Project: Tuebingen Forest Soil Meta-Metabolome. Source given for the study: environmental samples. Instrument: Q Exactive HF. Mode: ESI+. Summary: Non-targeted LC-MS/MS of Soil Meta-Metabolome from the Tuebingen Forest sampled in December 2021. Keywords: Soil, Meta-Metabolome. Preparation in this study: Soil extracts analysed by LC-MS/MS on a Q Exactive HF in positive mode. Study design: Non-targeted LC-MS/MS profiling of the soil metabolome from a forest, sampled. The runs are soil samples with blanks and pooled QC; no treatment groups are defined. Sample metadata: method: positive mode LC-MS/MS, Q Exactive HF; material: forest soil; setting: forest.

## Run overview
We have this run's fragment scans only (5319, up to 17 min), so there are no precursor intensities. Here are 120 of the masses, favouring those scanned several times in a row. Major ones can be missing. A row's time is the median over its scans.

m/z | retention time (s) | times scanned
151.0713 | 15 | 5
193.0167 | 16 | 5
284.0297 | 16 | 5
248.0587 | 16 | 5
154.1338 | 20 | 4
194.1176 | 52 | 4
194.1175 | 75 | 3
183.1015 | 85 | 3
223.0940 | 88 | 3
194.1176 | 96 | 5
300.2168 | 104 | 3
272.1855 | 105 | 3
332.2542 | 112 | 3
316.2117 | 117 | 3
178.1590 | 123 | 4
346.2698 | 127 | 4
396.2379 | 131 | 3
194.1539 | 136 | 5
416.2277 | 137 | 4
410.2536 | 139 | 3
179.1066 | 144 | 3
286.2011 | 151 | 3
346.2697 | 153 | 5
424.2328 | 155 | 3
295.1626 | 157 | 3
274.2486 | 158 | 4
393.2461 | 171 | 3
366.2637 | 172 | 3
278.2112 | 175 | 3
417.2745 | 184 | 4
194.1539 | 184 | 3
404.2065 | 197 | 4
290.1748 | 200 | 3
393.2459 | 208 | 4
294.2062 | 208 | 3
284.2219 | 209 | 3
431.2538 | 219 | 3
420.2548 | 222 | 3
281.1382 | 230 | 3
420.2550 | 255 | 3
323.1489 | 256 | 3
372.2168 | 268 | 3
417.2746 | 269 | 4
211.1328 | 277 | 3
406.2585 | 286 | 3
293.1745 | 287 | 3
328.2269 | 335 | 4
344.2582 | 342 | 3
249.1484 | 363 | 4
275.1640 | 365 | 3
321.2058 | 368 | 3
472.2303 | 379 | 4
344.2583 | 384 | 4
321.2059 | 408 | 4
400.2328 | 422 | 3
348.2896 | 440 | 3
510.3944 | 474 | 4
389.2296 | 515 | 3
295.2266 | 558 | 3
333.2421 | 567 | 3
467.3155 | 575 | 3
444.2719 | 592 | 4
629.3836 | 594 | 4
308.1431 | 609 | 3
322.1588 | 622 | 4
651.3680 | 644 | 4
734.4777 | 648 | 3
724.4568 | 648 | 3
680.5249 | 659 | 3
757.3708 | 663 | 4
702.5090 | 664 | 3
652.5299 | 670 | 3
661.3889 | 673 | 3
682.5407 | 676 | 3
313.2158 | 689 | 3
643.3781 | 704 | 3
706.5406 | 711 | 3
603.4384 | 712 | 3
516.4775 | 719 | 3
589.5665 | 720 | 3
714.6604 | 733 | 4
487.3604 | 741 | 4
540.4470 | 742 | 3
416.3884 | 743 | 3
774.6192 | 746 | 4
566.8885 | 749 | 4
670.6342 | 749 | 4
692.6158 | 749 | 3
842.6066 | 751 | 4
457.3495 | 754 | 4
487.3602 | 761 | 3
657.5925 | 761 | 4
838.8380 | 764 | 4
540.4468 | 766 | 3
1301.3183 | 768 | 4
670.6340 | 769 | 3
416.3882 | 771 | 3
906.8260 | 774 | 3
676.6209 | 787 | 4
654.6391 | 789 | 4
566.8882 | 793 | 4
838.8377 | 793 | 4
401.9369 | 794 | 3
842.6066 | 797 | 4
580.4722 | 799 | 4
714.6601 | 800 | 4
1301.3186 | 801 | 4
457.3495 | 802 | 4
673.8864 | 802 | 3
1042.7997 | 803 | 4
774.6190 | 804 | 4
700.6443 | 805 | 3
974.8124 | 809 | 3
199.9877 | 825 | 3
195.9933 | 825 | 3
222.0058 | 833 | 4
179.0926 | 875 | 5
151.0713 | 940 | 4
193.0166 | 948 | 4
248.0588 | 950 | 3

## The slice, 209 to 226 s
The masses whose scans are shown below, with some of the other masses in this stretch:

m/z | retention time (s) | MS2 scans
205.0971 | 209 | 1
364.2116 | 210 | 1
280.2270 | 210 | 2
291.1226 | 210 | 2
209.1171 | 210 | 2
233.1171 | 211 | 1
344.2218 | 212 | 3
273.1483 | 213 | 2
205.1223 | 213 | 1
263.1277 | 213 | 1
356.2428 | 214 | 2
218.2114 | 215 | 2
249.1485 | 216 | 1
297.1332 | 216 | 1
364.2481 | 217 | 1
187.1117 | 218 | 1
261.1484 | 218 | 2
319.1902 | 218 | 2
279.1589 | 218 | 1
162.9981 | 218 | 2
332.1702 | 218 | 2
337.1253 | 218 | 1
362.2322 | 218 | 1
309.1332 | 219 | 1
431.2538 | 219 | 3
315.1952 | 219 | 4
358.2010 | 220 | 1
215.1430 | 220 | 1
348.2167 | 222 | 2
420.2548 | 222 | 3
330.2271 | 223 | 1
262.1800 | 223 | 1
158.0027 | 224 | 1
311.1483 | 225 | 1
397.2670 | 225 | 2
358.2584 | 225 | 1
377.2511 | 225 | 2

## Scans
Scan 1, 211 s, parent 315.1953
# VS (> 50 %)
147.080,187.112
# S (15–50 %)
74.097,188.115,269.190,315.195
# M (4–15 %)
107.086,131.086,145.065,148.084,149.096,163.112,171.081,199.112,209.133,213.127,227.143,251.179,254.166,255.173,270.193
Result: The ion is C20H27O3+. Likely class: Prenol lipids. Possibly formed in the source.
Peaks:
  315.195: precursor
  269.190: C19H25O+ loss of CH2O2
  251.179: C19H23+ loss of CH2O2 + H2O
  227.143: C16H19O+ loss of C4H8O2
  213.127: C15H17O+
  209.133: C16H17+
  199.112: C14H15O+
  187.112: C13H15O+
  171.081: C12H11O+
  163.112: C11H15O+
  147.080: C10H11O+
  145.065: C10H9O+
  107.086: C8H11+

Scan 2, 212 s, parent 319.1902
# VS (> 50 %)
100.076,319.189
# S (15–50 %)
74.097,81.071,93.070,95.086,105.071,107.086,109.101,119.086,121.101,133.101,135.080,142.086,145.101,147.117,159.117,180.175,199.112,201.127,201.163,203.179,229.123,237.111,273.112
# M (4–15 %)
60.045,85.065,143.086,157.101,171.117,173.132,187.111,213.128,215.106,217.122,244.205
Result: By mass alone: 171.117 C13H15+, 143.086 C11H11+, 142.086 C7H12NO2+, 135.080 C9H11O+, 119.086 C9H11+, 109.101 C8H13+, 107.086 C8H11+, 100.076 C5H10NO+, 93.070 C7H9+, 85.065 C5H9O+, 74.097 C4H12N+.

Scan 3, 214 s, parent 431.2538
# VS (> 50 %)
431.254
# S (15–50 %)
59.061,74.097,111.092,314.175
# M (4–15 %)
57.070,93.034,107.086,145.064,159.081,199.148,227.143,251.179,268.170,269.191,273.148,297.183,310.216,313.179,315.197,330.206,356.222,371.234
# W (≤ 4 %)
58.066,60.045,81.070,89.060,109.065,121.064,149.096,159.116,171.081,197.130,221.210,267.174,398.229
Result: The ion is C24H35N2O5+. This ion alone may not settle the call.
Peaks:
  431.254: precursor
  371.234: C22H31N2O3+ loss of C2H4O2
  356.222: C22H30NO3+ loss of C2H5NO2
  330.206: C20H28NO3+
  314.175: C19H24NO3+
  310.216: C21H28NO+
  268.170: C18H22NO+
  267.174: C19H23O+
  251.179: C19H23+
  227.143: C16H19O+
  199.148: C15H19+
  171.081: C12H11O+
  159.081: C11H11O+
  145.064: C10H9O+
  121.064: C8H9O+
  111.092: C6H11N2+
  109.065: C7H9O+
  107.086: C8H11+
  93.034: C6H5O+
  81.070: C6H9+
  74.097: C4H12N+
  60.045: C2H6NO+
  59.061: C2H7N2+
  58.066: C3H8N+
  57.070: C4H9+

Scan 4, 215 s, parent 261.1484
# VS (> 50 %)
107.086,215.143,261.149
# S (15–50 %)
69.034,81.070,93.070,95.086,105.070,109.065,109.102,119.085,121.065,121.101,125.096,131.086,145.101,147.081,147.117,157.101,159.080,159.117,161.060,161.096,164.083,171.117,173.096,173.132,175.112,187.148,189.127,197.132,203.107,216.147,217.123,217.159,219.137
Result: The ion is C16H21O3+.
Peaks:
  261.149: precursor
  219.137: C14H19O2+ loss of C2H2O
  217.159: C15H21O+ loss of CO2
  217.123: C14H17O2+ loss of C2H4O
  215.143: C15H19O+ loss of CH2O2
  203.107: C13H15O2+ loss of C3H6O
  197.132: C15H17+ loss of CH2O2 + H2O
  189.127: C13H17O+ loss of C3H4O2
  187.148: C14H19+ loss of C2H2O3
  175.112: C12H15O+ loss of C4H6O2
  173.096: C12H13O+ loss of C4H8O2
  171.117: C13H15+ loss of C3H6O3
  164.083: C10H12O2+•
  161.096: C11H13O+
  161.060: C10H9O2+
  159.080: C11H11O+
  157.101: C12H13+
  147.081: C10H11O+
  125.096: C8H13O+
  121.065: C8H9O+
  119.085: C9H11+
  109.102: C8H13+
  109.065: C7H9O+
  107.086: C8H11+
  105.070: C8H9+
  95.086: C7H11+
  93.070: C7H9+
  81.070: C6H9+
  69.034: C4H5O+

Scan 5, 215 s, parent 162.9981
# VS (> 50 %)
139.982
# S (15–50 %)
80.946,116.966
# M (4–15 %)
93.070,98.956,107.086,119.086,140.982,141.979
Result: Likely inorganic or metal-containing ion.

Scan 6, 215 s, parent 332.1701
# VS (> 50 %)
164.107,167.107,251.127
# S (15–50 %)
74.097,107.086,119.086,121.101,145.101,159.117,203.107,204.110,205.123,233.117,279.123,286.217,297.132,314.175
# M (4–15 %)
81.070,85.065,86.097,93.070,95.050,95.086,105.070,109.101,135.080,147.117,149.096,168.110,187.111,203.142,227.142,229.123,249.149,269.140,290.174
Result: The ion is C15H26NO7+.
Peaks:
  279.123: C15H19O5+ loss of 2 H2O + NH3
  269.140: C14H21O5+ loss of CH5NO2
  251.127: C14H19O4+
  233.117: C14H17O3+
  205.123: C13H17O2+
  203.107: C13H15O2+
  187.111: C13H15O+
  167.107: C10H15O2+
  164.107: C10H14NO+
  135.080: C9H11O+
  119.086: C9H11+
  109.101: C8H13+
  107.086: C8H11+
  105.070: C8H9+
  95.086: C7H11+
  95.050: C6H7O+
  93.070: C7H9+
  85.065: C5H9O+
  81.070: C6H9+

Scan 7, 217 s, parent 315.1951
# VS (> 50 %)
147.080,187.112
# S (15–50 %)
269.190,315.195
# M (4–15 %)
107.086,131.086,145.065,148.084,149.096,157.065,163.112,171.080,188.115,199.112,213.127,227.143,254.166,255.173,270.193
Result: Level 3: C20H26O3 | [M+H]+ | 1,4a-dimethyl-9-oxo-7-propan-2-yl-3,4,10,10a-tetrahydro-2H-phenanthrene-1-carboxylic acid or isomer | CC(C)c1ccc2c(c1)C(=O)CC1C(C)(C(=O)O)CCCC21C.
Peaks:
  315.195: precursor
  269.190: C19H25O+ loss of CH2O2
  227.143: C16H19O+ loss of C4H8O2
  213.127: C15H17O+
  199.112: C14H15O+
  187.112: C13H15O+
  171.080: C12H11O+
  163.112: C11H15O+
  157.065: C11H9O+
  147.080: C10H11O+
  145.065: C10H9O+
  107.086: C8H11+

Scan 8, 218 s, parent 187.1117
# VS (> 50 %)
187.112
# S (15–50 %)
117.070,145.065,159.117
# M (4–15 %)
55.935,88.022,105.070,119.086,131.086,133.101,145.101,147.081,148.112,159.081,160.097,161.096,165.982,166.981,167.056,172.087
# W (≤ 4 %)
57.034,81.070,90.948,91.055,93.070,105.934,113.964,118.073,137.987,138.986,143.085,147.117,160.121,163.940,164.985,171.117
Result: The ion is C13H15O+.
Peaks:
  187.112: precursor
  161.096: C11H13O+ loss of C2H2
  159.081: C11H11O+ loss of C2H4
  147.081: C10H11O+ loss of C3H4
  145.065: C10H9O+ loss of C3H6
  143.085: C11H11+ loss of C2H4O
  119.086: C9H11+ loss of C4H4O
  117.070: C9H9+ loss of C4H6O
  105.070: C8H9+ loss of C5H6O
  93.070: C7H9+ loss of C6H6O
  91.055: C7H7+ loss of C6H8O
  81.070: C6H9+
  57.034: C3H5O+

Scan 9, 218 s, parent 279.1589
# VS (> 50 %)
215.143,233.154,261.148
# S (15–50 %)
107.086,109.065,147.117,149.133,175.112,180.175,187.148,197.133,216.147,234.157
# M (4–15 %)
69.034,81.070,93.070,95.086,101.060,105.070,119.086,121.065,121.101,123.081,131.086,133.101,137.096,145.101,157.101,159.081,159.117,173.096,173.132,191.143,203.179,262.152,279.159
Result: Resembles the [M+H]+ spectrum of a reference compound (CC(C(=O)O)=C1CCC2(C)CCC(O)C(C)C2C1=O, m/z 267.1591); the precursor differs by +C. 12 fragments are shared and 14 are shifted. Likely C16H22O4, observed as [M+H]+. The link is tentative.
Peaks:
  279.159: precursor
  261.148: C16H21O3+ loss of H2O
  233.154: C15H21O2+ loss of CH2O2
  215.143: C15H19O+ loss of CH2O2 + H2O
  197.133: C15H17+
  187.148: C14H19+ loss of C2H4O4
  175.112: C12H15O+
  173.096: C12H13O+
  159.081: C11H11O+
  157.101: C12H13+
  137.096: C9H13O+
  123.081: C8H11O+
  121.065: C8H9O+
  119.086: C9H11+
  109.065: C7H9O+
  107.086: C8H11+
  105.070: C8H9+
  95.086: C7H11+
  93.070: C7H9+
  81.070: C6H9+
  69.034: C4H5O+

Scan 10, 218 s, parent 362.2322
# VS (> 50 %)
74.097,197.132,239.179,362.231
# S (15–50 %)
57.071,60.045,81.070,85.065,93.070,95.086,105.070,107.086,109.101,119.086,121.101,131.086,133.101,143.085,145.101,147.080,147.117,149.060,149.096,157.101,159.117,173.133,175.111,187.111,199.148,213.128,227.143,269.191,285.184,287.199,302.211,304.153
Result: Neutral losses: C2H4O2 to 302.211. By mass alone: 157.101 C12H13+, 143.085 C11H11+, 119.086 C9H11+, 109.101 C8H13+, 107.086 C8H11+, 105.070 C8H9+, 95.086 C7H11+, 93.070 C7H9+, 85.065 C5H9O+, 81.070 C6H9+.

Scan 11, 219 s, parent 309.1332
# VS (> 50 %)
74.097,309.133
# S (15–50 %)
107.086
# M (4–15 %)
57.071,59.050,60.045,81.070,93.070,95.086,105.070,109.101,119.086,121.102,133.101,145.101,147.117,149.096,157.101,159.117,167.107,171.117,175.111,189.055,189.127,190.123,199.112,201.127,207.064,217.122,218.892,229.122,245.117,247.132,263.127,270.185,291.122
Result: Ion C16H21O6+, likely [M+H]+ of C16H20O6; structure open.

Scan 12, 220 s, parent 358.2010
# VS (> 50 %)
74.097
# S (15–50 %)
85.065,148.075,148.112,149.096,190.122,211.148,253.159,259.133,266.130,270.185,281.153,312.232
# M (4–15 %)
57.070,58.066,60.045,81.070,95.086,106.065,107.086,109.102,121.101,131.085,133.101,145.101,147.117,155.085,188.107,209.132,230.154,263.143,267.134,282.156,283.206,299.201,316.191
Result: Ion formula probably C21H28NO4+.
Peaks:
  316.191: C19H26NO3+ loss of C2H2O
  299.201: C20H27O2+ loss of CHNO2
  283.206: C20H27O+ loss of CHNO3
  281.153: C19H21O2+ loss of C2H7NO2
  270.185: C18H24NO+ loss of C3H4O3
  266.130: C18H18O2+•
  263.143: C19H19O+
  259.133: C16H19O3+ loss of C5H9NO
  253.159: C18H21O+
  230.154: C15H20NO+
  211.148: C16H19+
  209.132: C16H17+
  190.122: C12H16NO+
  188.107: C12H14NO+
  155.085: C12H11+
  148.112: C10H14N+
  148.075: C9H10NO+
  109.102: C8H13+
  107.086: C8H11+
  106.065: C7H8N+
  95.086: C7H11+
  85.065: C5H9O+
  81.070: C6H9+
  74.097: C4H12N+
  60.045: C2H6NO+
  58.066: C3H8N+
  57.070: C4H9+

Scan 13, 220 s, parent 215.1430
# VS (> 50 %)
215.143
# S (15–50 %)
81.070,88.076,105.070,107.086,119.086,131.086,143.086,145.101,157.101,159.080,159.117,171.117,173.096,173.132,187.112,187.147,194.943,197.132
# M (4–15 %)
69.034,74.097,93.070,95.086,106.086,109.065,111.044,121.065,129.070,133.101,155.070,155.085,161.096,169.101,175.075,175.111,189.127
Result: Neutral losses: H2O to 197.132, C2H4 to 187.112, C3H6 to 173.096, C4H8 to 159.080. By mass alone: 173.096 C12H13O+, 171.117 C13H15+, 169.101 C13H13+, 159.080 C11H11O+, 157.101 C12H13+, 143.086 C11H11+, 129.070 C10H9+, 121.065 C8H9O+, 119.086 C9H11+, 109.065 C7H9O+, 107.086 C8H11+, 105.070 C8H9+, 95.086 C7H11+, 93.070 C7H9+, 81.070 C6H9+, 69.034 C4H5O+.

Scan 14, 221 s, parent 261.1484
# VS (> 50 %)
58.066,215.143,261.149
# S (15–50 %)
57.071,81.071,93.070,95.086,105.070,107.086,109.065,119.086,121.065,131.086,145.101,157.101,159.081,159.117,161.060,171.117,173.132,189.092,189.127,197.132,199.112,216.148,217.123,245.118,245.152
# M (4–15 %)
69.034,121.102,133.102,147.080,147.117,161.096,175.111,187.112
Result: Ion C16H21O3+, likely [M+H]+ of C16H20O3; structure open.
Peaks:
  261.149: precursor
  245.118: C15H17O3+ loss of CH4
  217.123: C14H17O2+ loss of C2H4O
  215.143: C15H19O+ loss of CH2O2
  199.112: C14H15O+ loss of C2H6O2
  197.132: C15H17+ loss of CH2O2 + H2O
  189.127: C13H17O+ loss of C3H4O2
  189.092: C12H13O2+ loss of C4H8O
  187.112: C13H15O+ loss of C3H6O2
  175.111: C12H15O+ loss of C4H6O2
  171.117: C13H15+ loss of C3H6O3
  161.096: C11H13O+
  161.060: C10H9O2+
  159.081: C11H11O+
  157.101: C12H13+
  147.080: C10H11O+
  121.065: C8H9O+
  119.086: C9H11+
  109.065: C7H9O+
  107.086: C8H11+
  105.070: C8H9+
  95.086: C7H11+
  93.070: C7H9+
  81.071: C6H9+
  69.034: C4H5O+
  57.071: C4H9+

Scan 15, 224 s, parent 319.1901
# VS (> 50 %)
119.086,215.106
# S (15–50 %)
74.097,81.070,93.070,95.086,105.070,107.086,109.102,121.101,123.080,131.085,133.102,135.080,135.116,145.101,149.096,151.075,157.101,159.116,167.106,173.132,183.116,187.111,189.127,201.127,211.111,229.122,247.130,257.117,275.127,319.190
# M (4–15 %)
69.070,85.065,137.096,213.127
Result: The ion is C19H27O4+.
Peaks:
  319.190: precursor
  257.117: C16H17O3+
  229.122: C15H17O2+ loss of C4H10O2
  215.106: C14H15O2+
  201.127: C14H17O+
  189.127: C13H17O+
  187.111: C13H15O+
  183.116: C14H15+
  167.106: C10H15O2+
  157.101: C12H13+
  151.075: C9H11O2+
  137.096: C9H13O+
  135.080: C9H11O+
  123.080: C8H11O+
  119.086: C9H11+
  109.102: C8H13+
  107.086: C8H11+
  105.070: C8H9+
  95.086: C7H11+
  93.070: C7H9+
  85.065: C5H9O+
  81.070: C6H9+
  69.070: C5H9+

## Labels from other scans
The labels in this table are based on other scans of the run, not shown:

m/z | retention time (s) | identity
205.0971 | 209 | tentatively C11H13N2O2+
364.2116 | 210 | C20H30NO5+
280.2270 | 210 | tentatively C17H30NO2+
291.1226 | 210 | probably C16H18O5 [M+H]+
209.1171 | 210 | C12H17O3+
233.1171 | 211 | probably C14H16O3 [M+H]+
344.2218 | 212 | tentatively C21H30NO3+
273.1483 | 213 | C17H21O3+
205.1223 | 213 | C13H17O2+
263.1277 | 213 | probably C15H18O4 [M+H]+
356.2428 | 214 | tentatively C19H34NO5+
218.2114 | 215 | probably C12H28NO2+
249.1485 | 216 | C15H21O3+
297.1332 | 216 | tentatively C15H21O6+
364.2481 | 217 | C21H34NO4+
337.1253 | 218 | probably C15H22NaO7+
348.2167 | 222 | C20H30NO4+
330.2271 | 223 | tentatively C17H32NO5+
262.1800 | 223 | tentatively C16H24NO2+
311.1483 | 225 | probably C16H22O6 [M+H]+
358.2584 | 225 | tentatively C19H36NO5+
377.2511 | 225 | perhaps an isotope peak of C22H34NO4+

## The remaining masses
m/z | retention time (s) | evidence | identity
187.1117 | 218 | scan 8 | C13H15O+
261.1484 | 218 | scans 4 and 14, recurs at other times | probably C16H20O3 [M+H]+ (perhaps background, or a peak's tail)
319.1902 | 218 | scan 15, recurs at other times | C19H27O4+ (perhaps background, or a peak's tail)
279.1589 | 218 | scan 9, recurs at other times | probably C16H22O4 [M+H]+ (perhaps background, or a peak's tail)
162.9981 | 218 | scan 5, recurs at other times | probably an inorganic or metal-containing ion (perhaps background, or a peak's tail)
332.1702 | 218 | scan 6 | C15H26NO7+
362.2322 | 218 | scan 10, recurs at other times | unassigned (perhaps background, or a peak's tail)
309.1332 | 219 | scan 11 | probably C16H20O6 [M+H]+
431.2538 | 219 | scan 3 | probably C24H35N2O5+
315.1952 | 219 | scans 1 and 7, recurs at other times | tentatively 1,4a-dimethyl-9-oxo-7-propan-2-yl-3,4,10,10a-tetrahydro-2H-phenanthrene-1-carboxylic acid or an isomer, C20H26O3 [M+H]+ (perhaps background, or a peak's tail)
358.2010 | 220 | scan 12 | tentatively C21H28NO4+
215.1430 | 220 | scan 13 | unassigned
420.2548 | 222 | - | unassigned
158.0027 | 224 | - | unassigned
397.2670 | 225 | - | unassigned